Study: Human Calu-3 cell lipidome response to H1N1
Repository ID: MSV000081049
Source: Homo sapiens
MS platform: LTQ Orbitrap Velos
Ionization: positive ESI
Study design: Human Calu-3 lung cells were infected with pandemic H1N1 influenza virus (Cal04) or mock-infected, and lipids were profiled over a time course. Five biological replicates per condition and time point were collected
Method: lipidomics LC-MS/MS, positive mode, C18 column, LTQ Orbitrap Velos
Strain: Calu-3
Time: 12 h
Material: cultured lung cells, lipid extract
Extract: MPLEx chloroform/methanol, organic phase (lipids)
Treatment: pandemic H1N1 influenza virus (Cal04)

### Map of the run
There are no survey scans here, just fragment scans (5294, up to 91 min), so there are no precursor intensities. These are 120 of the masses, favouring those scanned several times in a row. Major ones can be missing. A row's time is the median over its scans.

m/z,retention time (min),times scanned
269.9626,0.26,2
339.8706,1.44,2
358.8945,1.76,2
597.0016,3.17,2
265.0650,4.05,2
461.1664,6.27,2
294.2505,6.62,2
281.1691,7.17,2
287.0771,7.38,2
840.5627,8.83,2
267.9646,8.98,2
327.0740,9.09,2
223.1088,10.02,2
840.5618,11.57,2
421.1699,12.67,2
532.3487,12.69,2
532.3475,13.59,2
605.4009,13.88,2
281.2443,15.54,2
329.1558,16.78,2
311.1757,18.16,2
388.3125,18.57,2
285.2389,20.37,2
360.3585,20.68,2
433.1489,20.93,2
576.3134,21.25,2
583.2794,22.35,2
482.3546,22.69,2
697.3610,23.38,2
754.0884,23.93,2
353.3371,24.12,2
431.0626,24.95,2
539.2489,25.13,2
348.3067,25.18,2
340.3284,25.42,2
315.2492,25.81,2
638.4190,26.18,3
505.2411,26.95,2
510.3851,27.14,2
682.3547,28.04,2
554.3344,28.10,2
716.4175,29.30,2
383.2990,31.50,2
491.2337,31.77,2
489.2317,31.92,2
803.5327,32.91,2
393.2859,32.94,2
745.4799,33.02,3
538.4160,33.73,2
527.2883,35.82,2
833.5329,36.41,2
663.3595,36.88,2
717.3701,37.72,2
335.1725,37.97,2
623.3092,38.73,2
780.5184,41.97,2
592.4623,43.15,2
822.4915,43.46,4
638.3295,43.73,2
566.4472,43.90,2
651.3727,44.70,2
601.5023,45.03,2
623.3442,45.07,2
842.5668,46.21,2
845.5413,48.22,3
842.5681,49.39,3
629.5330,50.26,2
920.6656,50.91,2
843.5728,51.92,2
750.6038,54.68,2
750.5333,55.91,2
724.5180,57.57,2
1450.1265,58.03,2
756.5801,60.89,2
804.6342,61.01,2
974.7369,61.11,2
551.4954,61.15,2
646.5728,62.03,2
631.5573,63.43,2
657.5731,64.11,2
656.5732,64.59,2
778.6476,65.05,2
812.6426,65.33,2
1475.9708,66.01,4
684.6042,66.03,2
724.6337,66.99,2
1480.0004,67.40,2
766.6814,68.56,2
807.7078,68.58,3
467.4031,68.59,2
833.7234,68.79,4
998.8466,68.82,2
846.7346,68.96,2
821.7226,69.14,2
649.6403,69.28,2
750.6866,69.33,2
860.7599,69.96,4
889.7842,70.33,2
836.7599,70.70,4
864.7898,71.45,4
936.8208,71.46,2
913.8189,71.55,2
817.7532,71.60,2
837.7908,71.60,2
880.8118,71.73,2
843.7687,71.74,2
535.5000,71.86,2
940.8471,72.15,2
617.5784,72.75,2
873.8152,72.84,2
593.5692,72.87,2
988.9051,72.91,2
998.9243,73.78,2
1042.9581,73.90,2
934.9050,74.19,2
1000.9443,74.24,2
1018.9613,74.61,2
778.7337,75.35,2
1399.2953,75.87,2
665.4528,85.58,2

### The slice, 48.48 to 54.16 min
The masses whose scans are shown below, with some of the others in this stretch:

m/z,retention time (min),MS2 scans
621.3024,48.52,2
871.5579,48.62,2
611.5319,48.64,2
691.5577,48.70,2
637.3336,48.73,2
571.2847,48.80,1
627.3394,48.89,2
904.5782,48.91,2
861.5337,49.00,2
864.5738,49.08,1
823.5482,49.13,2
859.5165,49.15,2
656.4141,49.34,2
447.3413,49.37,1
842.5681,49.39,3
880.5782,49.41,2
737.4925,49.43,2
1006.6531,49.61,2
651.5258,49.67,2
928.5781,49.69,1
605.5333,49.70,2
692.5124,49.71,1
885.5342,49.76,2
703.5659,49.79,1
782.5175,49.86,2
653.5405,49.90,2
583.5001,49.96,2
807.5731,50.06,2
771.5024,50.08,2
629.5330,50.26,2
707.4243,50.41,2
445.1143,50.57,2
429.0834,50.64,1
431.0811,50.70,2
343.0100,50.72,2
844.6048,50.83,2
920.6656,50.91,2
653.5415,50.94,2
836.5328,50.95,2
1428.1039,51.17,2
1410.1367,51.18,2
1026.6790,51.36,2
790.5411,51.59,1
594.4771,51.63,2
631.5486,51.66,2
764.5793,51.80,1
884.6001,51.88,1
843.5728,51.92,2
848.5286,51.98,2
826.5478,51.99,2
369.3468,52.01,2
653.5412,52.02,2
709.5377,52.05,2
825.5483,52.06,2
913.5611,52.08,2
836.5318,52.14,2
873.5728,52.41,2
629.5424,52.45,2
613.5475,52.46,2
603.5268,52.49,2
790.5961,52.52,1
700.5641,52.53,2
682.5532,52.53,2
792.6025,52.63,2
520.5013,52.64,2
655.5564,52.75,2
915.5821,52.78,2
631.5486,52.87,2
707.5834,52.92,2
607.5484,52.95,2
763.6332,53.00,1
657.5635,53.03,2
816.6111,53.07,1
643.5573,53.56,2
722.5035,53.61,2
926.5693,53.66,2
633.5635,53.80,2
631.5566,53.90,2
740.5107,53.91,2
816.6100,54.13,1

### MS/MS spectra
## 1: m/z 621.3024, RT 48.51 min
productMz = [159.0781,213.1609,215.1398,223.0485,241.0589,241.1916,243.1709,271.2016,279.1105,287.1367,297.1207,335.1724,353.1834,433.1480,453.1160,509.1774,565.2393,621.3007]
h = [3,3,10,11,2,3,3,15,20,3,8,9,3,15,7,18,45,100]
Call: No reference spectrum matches. Formula candidates: C31H45N2O11+, score 0.09. Mass differences fit C4H8 to 565.2393.

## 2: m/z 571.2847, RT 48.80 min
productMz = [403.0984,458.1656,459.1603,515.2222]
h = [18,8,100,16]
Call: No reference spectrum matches. Formula candidates: C27H43N2O11+, score 0.14. Mass differences fit C4H8 to 515.2222.

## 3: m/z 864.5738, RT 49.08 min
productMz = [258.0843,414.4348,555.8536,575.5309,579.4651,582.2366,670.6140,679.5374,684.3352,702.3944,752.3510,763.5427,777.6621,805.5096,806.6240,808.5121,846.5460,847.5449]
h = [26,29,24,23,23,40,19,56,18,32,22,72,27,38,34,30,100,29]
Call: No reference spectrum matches. No formula scored well. Mass differences fit NH3 to 847.5449, C4H8 to 808.5121.

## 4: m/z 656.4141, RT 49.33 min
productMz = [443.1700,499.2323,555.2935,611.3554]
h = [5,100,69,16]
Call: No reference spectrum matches. Formula candidates: C31H63NO11P+, score 0.40; C36H59NNaO8+, score 0.09; C38H58NO8+, score 0.08. Mass differences fit C2H7N to 611.3554.

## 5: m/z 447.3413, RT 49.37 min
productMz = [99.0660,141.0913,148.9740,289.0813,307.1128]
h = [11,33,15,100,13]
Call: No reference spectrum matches. No formula scored well. Low-mass fragments fit 141.0913 C8H13O2+, 99.0660 C3H7N4+.

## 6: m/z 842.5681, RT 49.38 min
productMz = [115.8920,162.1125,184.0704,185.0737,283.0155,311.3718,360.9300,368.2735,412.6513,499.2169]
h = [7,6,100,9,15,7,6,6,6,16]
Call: Ion formula probably C49H81NO8P+.

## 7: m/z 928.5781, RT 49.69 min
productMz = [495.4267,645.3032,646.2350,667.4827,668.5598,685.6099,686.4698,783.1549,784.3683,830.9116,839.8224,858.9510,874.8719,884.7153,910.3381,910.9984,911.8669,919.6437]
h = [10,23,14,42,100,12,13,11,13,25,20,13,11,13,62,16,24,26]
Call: Ion formula probably C52H82NO13+. This scan alone may not settle the call.

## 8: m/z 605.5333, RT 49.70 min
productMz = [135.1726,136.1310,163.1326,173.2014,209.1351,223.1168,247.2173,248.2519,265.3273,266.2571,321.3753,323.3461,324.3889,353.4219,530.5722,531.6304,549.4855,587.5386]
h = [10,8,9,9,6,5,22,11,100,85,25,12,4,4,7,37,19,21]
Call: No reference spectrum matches. No formula scored well. Low-mass fragments fit 173.2014 C10H25N2+, 163.1326 C8H19O3+.

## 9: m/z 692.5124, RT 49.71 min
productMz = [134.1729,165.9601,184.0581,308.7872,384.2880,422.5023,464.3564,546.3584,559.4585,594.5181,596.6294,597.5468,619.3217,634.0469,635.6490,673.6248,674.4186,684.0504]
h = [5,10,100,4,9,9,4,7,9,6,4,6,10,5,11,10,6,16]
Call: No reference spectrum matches. Formula candidates: C37H74NO8S+, score 0.30.

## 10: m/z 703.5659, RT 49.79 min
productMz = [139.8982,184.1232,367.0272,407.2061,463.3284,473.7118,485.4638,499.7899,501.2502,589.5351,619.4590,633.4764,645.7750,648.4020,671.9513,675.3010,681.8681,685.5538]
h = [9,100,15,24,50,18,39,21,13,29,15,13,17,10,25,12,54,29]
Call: Ion formula probably C39H78N2O6P+. The selected precursor is its M+2 isotope peak.

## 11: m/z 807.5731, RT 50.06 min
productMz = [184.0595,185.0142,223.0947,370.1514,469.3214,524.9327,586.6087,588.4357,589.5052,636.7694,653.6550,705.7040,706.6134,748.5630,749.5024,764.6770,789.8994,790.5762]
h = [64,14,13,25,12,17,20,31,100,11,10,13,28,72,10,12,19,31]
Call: Ion formula probably C48H80NaO8+.
Peaks: 223.0947 C10H16NaO4+ | 589.5052 C34H69O7+ | 790.5762 C48H79NaO7+•

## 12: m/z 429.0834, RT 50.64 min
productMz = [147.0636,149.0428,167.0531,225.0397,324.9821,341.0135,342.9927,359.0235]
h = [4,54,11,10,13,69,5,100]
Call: Reads as magnesium adduct ion (MgC18H19N3O6S+).

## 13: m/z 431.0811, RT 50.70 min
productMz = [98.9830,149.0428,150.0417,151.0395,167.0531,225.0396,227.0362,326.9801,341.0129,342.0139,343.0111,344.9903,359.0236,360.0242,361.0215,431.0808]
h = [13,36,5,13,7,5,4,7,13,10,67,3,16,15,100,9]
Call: Reads as inorganic or metal-containing ion. This scan alone may not settle the call.

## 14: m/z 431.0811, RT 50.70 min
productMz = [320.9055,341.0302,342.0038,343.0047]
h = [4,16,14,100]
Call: Reads as inorganic or metal-containing ion. This scan alone may not settle the call.

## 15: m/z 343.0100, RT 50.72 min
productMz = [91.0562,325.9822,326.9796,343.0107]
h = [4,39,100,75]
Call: Reads as inorganic or metal-containing ion.

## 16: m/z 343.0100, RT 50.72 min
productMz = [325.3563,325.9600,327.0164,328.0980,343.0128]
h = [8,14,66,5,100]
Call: Reads as inorganic or metal-containing ion. This scan alone may not settle the call.

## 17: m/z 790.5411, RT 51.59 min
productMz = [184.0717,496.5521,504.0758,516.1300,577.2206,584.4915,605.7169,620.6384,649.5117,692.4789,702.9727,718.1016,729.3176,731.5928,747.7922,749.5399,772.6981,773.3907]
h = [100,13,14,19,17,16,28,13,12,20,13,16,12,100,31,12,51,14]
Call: Ion formula probably C45H77NO8P+. Much of the strong signal is not assigned to this ion.

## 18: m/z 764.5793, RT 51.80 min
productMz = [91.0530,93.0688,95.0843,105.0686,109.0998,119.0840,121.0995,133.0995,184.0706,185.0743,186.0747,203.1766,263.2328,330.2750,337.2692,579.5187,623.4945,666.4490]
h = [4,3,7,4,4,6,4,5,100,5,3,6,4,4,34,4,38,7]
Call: Ion formula probably C41H83NO9P+. This scan alone may not settle the call.

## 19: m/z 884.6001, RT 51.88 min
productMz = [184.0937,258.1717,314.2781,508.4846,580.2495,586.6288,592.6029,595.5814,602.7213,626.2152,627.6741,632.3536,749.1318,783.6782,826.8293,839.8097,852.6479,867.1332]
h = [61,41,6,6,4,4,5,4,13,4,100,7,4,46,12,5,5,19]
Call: Ion formula probably C48H87NO11P+. This scan alone may not settle the call.

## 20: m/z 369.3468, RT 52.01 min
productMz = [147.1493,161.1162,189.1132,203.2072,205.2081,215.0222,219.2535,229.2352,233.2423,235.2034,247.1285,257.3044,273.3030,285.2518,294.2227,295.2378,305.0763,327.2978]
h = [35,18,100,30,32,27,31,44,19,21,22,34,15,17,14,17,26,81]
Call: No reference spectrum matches. No formula scored well. Low-mass fragments fit 147.1493 C7H19N2O+.

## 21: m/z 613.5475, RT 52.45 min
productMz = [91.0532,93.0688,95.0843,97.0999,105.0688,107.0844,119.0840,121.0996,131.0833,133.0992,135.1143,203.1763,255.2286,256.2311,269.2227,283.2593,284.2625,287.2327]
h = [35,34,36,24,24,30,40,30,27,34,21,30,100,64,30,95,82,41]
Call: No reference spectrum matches. No formula scored well.

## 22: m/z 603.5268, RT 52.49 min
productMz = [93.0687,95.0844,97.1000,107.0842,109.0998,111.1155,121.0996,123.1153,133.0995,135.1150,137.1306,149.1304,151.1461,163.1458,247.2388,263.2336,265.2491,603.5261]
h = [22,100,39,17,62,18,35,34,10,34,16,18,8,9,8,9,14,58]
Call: Ion formula probably C39H69O4+. The selected precursor is its M+2 isotope peak.

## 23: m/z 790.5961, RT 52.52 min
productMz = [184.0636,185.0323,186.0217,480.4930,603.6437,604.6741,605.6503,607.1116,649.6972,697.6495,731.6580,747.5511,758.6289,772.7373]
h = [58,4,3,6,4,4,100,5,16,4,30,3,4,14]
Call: Ion formula probably C43H85NO9P+. This scan alone may not settle the call.

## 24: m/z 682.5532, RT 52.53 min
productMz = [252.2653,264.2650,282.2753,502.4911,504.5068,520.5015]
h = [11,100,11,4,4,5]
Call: Reads as inorganic or metal-containing ion. This scan alone may not settle the call.

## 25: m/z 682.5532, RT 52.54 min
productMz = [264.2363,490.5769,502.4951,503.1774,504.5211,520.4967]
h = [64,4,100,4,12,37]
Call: Reads as inorganic or metal-containing ion. This scan alone may not settle the call.

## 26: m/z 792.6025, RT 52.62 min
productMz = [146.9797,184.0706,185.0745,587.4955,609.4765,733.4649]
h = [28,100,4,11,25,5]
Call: Ion formula probably C43H85NO9P+. The selected precursor is its M+2 isotope peak.

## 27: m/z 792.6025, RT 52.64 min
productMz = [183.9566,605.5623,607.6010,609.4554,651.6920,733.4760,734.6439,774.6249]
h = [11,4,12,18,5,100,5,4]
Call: Ion formula probably C43H85NO9P+. The selected precursor is its M+2 isotope peak.

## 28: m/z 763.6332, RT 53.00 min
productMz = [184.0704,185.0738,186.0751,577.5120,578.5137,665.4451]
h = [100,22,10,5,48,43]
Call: Ion formula probably C42H88N2O7P+.

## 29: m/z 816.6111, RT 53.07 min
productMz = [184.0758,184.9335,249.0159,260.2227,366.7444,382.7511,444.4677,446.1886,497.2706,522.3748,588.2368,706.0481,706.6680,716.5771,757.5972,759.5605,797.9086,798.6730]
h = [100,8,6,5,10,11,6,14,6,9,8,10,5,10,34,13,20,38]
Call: Ion formula probably C45H87NO9P+.
Peaks: 184.0758 C12H10NO+ | 249.0159 C8H10O7P+ | 260.2227 C14H30NO3+ | 716.5771 C44H79NO4P+

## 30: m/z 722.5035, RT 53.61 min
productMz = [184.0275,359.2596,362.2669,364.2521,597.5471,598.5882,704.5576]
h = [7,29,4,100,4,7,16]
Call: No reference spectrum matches. Formula candidates: C41H74NO5P2+, score 0.10.

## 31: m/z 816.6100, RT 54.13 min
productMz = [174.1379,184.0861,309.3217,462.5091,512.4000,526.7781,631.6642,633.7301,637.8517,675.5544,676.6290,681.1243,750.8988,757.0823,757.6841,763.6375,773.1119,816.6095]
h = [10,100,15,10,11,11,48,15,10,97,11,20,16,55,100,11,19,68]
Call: Ion formula probably C45H87NO9P+. This scan alone may not settle the call.

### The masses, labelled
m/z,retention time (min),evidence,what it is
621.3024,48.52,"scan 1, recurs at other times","unassigned (perhaps background, or a peak's tail)"
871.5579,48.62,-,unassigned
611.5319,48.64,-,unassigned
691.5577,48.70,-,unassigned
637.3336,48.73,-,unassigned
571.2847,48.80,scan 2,unassigned
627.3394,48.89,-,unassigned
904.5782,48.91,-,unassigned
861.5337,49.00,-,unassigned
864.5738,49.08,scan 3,unassigned
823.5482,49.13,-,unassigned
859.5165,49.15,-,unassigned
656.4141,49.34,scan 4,unassigned
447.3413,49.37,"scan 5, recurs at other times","unassigned (perhaps background, or a peak's tail)"
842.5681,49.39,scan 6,tentatively C49H81NO8P+
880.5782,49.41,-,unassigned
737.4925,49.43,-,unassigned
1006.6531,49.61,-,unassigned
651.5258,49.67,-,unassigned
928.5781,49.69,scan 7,tentatively C52H82NO13+
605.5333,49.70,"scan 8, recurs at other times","unassigned (perhaps background, or a peak's tail)"
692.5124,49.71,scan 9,unassigned
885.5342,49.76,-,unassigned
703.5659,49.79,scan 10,perhaps an isotope peak of C39H78N2O6P+
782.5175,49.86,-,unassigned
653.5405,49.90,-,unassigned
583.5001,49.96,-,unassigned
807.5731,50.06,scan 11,tentatively C48H80NaO8+
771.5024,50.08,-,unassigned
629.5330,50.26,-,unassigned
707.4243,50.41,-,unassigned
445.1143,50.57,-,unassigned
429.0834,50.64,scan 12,probably a magnesium adduct ion
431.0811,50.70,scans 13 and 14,probably an inorganic or metal-containing ion
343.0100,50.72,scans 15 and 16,probably an inorganic or metal-containing ion
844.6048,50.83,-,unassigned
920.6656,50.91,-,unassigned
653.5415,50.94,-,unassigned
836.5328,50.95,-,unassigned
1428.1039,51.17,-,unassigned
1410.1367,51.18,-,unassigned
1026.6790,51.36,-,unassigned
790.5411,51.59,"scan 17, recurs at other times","tentatively C45H77NO8P+ (the spectrum may be mixed) (perhaps background, or a peak's tail)"
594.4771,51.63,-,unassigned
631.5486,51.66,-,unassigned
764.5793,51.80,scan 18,tentatively C41H83NO9P+
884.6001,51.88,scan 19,tentatively C48H87NO11P+
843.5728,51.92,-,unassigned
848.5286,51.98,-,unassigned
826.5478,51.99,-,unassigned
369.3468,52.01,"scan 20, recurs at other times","unassigned (perhaps background, or a peak's tail)"
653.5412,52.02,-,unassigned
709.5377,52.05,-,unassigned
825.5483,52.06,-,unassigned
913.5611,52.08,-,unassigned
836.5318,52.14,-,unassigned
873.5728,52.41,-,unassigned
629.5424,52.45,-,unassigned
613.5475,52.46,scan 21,unassigned
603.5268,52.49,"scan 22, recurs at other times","perhaps an isotope peak of C39H69O4+ (perhaps background, or a peak's tail)"
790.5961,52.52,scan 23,tentatively C43H85NO9P+
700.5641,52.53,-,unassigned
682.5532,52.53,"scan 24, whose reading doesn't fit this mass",unassigned
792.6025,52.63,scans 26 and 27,perhaps an isotope peak of C43H85NO9P+
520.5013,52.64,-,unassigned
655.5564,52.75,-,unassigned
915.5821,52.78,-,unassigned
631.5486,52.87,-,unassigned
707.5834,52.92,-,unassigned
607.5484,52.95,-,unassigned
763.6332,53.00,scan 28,tentatively C42H88N2O7P+
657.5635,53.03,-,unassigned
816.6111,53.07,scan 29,tentatively C45H87NO9P+
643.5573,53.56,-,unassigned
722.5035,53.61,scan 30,unassigned
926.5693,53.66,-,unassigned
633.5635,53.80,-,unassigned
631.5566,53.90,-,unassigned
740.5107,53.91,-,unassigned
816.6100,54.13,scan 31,tentatively C45H87NO9P+